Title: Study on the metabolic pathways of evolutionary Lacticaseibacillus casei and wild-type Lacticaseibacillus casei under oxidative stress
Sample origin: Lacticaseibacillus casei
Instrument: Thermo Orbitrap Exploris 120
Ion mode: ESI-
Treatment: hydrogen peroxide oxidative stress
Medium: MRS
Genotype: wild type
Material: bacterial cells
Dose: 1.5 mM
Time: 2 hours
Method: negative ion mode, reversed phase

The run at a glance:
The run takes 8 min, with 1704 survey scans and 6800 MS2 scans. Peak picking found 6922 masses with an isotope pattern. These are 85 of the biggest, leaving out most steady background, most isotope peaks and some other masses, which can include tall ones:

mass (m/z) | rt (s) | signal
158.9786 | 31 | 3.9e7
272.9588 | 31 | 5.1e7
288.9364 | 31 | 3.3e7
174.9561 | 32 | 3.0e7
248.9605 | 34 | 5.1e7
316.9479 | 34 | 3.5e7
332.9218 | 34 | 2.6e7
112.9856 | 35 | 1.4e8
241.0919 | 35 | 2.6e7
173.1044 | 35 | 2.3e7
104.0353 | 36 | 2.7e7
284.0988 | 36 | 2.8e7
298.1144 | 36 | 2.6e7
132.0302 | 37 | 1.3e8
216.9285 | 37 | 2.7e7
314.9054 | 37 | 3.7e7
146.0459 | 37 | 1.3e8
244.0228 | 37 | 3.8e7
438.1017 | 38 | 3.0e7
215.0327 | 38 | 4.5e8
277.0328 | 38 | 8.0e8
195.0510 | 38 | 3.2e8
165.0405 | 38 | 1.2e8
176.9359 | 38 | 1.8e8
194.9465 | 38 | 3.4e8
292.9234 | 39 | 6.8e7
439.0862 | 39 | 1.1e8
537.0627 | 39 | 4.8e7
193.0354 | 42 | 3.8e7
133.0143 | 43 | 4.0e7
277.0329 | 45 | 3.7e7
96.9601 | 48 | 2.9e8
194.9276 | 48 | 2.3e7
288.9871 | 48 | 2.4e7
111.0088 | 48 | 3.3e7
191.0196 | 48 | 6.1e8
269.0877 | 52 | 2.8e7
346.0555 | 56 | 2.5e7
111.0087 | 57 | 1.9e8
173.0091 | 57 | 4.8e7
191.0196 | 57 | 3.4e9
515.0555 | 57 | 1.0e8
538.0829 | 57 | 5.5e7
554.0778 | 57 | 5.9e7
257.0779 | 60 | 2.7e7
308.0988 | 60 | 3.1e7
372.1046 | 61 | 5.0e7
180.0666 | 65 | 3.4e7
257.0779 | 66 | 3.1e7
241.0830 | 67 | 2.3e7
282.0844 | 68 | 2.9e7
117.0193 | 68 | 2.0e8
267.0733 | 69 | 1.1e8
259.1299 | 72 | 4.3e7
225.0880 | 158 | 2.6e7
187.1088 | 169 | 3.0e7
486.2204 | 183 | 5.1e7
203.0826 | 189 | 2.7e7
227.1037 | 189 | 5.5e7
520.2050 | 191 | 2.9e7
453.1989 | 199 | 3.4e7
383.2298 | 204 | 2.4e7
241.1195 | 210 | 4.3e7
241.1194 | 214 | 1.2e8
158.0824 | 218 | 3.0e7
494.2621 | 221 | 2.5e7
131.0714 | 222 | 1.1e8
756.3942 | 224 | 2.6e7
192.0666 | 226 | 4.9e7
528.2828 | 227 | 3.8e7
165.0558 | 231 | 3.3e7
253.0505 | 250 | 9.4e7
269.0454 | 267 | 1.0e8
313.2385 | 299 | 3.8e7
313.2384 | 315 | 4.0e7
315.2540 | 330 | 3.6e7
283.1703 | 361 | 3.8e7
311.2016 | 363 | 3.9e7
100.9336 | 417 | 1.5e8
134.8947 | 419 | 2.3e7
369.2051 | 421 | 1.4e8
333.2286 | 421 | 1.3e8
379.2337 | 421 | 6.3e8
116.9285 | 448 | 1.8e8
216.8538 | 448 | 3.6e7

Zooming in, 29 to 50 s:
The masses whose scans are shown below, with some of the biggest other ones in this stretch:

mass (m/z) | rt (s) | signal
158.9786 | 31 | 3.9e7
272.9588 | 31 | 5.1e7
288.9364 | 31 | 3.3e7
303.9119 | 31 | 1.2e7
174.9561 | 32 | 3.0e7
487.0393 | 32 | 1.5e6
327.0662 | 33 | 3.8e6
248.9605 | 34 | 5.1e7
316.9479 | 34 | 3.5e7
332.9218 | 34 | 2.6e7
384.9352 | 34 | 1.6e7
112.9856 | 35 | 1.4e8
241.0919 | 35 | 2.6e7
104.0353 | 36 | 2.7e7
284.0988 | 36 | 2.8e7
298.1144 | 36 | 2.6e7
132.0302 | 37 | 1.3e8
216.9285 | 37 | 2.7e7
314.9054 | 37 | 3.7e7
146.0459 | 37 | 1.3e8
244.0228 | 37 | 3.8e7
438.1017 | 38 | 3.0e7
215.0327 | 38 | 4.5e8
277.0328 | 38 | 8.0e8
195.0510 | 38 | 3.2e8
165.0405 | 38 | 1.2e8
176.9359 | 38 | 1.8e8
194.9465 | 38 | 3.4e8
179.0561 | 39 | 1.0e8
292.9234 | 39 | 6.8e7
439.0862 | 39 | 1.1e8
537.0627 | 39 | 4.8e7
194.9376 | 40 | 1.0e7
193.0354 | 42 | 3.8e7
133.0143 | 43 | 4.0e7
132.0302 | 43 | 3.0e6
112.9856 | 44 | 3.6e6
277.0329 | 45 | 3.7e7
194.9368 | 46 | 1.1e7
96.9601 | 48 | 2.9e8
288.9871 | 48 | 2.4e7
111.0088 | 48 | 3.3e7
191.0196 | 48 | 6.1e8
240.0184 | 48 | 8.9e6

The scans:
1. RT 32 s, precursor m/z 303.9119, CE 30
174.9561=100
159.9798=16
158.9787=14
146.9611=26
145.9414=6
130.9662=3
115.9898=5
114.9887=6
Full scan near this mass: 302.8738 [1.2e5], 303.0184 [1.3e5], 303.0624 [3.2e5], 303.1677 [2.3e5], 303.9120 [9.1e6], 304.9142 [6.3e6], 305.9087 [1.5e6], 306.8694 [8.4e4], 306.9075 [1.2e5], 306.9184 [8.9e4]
Likely inorganic or metal-containing ion. Estimated probability 0.80.

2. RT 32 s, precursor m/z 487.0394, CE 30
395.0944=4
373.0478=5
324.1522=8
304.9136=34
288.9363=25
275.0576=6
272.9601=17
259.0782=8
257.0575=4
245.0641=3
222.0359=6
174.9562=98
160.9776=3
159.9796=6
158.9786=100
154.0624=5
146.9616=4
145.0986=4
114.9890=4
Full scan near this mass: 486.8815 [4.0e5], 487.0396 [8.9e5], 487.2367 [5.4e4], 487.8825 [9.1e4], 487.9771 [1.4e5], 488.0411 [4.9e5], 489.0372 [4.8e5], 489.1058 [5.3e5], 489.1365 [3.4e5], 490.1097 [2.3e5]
Likely inorganic or metal-containing ion. Estimated probability 0.65.

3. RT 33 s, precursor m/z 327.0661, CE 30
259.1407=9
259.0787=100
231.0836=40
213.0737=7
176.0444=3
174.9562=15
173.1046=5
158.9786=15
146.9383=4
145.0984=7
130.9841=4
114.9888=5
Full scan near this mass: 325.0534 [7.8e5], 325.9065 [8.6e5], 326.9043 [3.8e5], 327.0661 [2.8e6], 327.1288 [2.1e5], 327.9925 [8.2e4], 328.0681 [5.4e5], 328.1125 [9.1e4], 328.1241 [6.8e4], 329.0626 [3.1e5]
Formula: undetermined. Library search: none.

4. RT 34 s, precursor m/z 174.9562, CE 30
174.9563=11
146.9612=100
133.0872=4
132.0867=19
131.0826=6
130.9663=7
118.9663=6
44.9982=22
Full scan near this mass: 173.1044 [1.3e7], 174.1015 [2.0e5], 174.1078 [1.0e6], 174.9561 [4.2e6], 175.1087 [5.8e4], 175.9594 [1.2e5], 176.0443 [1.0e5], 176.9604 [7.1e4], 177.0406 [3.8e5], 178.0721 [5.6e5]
Neutral losses: CO to 146.9612. Formula: undetermined. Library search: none.

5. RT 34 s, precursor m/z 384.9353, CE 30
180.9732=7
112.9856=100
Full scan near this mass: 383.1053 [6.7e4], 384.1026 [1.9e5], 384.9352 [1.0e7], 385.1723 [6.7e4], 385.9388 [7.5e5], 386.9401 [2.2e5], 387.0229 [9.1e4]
Likely inorganic or metal-containing ion. Estimated probability 0.80.

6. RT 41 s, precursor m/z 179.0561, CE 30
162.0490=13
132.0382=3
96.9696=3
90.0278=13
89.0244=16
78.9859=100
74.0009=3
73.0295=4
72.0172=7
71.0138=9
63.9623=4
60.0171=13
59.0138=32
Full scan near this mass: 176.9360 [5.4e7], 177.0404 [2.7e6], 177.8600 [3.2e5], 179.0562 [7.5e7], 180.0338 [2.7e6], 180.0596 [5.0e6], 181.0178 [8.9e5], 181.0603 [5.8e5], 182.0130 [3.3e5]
Ion formula C6H11O6-; adduct and structure open. Much of the strong signal is not assigned to this ion.

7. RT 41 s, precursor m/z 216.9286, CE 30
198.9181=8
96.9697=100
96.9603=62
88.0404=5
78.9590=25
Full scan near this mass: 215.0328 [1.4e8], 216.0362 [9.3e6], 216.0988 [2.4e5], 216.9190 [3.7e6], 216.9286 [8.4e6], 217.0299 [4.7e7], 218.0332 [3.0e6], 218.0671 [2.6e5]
Likely inorganic or metal-containing ion. Estimated probability 0.80. The spectrum may be mixed.

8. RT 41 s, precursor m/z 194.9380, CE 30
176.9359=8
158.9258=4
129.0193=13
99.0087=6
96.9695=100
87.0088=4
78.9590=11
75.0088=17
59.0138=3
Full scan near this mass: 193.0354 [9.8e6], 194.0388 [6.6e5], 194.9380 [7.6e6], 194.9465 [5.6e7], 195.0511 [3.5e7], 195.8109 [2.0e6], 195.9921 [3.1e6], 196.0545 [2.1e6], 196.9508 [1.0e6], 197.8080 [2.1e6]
Probably not a sample metabolite as such: salt cluster ion, H4O8SP-. Estimated probability 0.96. The spectrum may be mixed.

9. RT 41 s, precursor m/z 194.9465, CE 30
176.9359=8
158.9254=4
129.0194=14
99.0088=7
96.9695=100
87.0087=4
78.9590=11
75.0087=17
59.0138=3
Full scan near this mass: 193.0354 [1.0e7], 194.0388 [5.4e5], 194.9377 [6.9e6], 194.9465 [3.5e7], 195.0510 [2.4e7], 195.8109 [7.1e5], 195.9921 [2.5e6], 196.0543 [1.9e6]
Probably not a sample metabolite as such: salt cluster ion, C2H5O6PK-. Estimated probability 0.97.

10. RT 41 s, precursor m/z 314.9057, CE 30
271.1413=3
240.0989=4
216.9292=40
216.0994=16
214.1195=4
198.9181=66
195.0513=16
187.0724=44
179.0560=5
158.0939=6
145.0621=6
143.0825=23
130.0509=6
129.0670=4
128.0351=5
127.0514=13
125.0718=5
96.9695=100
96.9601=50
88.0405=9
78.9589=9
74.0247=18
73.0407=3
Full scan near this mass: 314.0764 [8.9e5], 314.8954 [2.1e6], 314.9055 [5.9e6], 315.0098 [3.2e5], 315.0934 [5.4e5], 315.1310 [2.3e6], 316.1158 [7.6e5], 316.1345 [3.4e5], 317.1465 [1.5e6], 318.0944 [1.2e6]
Likely inorganic or metal-containing ion. This scan alone may not settle the call. Estimated probability 0.78.

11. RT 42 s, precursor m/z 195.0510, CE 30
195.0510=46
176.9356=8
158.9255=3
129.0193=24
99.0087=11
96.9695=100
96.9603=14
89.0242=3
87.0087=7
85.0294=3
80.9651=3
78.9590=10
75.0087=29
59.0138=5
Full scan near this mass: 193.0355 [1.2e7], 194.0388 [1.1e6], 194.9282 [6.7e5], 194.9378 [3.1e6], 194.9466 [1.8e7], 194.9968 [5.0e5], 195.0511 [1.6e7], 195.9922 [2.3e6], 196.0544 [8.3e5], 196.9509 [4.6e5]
Ion formula C6H11O7-; adduct and structure open. Much of the strong signal is not assigned to this ion. The spectrum may be mixed.

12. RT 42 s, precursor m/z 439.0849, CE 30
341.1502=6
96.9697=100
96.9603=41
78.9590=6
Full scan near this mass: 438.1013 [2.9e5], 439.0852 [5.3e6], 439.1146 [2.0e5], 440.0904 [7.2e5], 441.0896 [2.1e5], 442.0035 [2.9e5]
Formula candidates: C17H20N4O6PS-, score 0.34. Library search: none.

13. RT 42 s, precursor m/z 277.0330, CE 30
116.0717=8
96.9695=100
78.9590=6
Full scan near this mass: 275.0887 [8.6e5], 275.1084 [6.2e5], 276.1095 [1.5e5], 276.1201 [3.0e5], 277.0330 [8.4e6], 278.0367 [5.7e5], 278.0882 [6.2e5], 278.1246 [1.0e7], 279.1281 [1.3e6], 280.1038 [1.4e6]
Ion formula C6H14O10P-; adduct and structure open. Estimated probability 0.96. Class: Organic phosphoric acids and derivatives.
Annotated peaks:
m/z 78.9590 O3P-
m/z 96.9695 H2O4P-

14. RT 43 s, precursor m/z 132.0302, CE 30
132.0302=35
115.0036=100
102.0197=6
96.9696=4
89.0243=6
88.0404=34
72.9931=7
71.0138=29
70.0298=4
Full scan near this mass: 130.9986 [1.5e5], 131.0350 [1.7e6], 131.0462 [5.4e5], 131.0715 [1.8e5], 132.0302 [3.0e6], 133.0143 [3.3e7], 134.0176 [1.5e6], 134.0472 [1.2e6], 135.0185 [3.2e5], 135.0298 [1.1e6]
Aspartic acid, NC(CC(=O)O)C(=O)O; C4H7NO4, [M-H]-. No standard was run. Estimated probability 0.90. Class: Carboxylic acids and derivatives. This scan alone may not settle the call.
Ranked candidates for C4H7NO4 [M-H]-:
Aspartic acid, NC(CC(=O)O)C(=O)O: 90%
none of these: 10%
Annotated peaks:
m/z 71.0138 C3H3O2- (CH3NO2 lost)
m/z 72.9931 C2HO3- (C2H5NO lost)
m/z 88.0404 C3H6NO2- (CO2 lost)
m/z 89.0243 C3H5O3- (HNCO lost)
m/z 102.0197 C3H4NO3- (CH2O lost)
m/z 115.0036 C4H3O4- (NH3 lost)
m/z 132.0302 C4H6NO4- (precursor)

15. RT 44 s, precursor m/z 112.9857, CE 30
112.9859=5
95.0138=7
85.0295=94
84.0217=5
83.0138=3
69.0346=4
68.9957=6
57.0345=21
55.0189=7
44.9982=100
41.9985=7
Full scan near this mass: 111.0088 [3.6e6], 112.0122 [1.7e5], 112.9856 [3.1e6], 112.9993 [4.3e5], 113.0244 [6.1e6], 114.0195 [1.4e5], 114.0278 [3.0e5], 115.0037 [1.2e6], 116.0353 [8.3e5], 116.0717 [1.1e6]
Likely formula C2HF3O2 ([M-H]-, ion C2F3O2-). Much of the strong signal is not assigned to this ion. The spectrum may be mixed.

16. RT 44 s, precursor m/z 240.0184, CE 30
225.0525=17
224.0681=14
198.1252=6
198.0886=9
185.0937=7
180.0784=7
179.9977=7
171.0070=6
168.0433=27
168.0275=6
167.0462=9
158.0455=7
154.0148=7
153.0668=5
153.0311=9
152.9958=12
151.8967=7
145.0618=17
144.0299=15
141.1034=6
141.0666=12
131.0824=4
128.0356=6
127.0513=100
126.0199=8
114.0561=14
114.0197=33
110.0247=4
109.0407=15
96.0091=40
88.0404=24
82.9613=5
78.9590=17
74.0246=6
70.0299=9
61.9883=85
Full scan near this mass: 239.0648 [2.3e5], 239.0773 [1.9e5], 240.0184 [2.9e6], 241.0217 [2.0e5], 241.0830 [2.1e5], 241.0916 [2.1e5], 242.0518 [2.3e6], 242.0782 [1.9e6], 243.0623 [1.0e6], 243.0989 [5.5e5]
Ion formula C6H10NO7S-; adduct and structure open. This scan alone may not settle the call. Much of the strong signal is not assigned to this ion.

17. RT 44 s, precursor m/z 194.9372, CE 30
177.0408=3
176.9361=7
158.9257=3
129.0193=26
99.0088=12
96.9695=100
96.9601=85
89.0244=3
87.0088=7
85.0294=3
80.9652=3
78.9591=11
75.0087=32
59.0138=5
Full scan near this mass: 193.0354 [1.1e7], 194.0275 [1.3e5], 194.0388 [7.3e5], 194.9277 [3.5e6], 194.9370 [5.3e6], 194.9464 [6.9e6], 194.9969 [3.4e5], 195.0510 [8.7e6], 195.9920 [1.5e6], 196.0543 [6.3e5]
Probably not a sample metabolite as such: salt cluster ion, H4O8SP-. Estimated probability 0.96. The spectrum may be mixed.

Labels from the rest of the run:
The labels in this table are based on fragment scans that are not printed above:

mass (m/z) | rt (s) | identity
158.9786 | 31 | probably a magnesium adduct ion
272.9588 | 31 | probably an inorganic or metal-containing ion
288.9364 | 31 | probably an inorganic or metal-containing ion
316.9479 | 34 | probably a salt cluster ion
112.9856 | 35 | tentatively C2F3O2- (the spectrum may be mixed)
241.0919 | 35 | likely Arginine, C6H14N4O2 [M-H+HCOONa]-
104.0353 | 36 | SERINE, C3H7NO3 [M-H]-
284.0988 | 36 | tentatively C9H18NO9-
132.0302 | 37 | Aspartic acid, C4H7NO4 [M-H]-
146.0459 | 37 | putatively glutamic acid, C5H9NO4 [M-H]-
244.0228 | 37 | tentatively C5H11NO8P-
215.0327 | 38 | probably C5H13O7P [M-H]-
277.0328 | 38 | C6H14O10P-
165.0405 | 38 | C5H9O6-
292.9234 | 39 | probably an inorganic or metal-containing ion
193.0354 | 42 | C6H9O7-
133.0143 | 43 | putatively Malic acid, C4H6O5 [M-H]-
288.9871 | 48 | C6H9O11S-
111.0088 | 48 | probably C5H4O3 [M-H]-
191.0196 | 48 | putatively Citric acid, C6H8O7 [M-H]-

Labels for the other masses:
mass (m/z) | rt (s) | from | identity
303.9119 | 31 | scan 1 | probably an inorganic or metal-containing ion
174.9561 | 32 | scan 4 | unknown
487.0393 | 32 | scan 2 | probably an inorganic or metal-containing ion
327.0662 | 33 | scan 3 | unknown
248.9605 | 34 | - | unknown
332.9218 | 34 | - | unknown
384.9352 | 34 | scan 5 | probably an inorganic or metal-containing ion
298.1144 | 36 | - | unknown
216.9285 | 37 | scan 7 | probably an inorganic or metal-containing ion
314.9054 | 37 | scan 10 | probably an inorganic or metal-containing ion
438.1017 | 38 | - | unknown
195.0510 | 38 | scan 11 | probably C6H11O7- (the spectrum may be mixed)
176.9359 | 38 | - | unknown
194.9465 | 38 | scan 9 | probably a salt cluster ion
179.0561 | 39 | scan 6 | probably C6H11O6- (the spectrum may be mixed)
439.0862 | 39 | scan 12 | unknown
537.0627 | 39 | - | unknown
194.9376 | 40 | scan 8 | probably a salt cluster ion
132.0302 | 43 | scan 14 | likely Aspartic acid, C4H7NO4 [M-H]-
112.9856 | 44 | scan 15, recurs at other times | probably C2HF3O2 [M-H]- (the spectrum may be mixed) (perhaps background, or a peak's tail)
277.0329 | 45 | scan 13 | C6H14O10P-
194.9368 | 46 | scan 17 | probably a salt cluster ion
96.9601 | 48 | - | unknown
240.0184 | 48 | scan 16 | probably C6H10NO7S- (the spectrum may be mixed)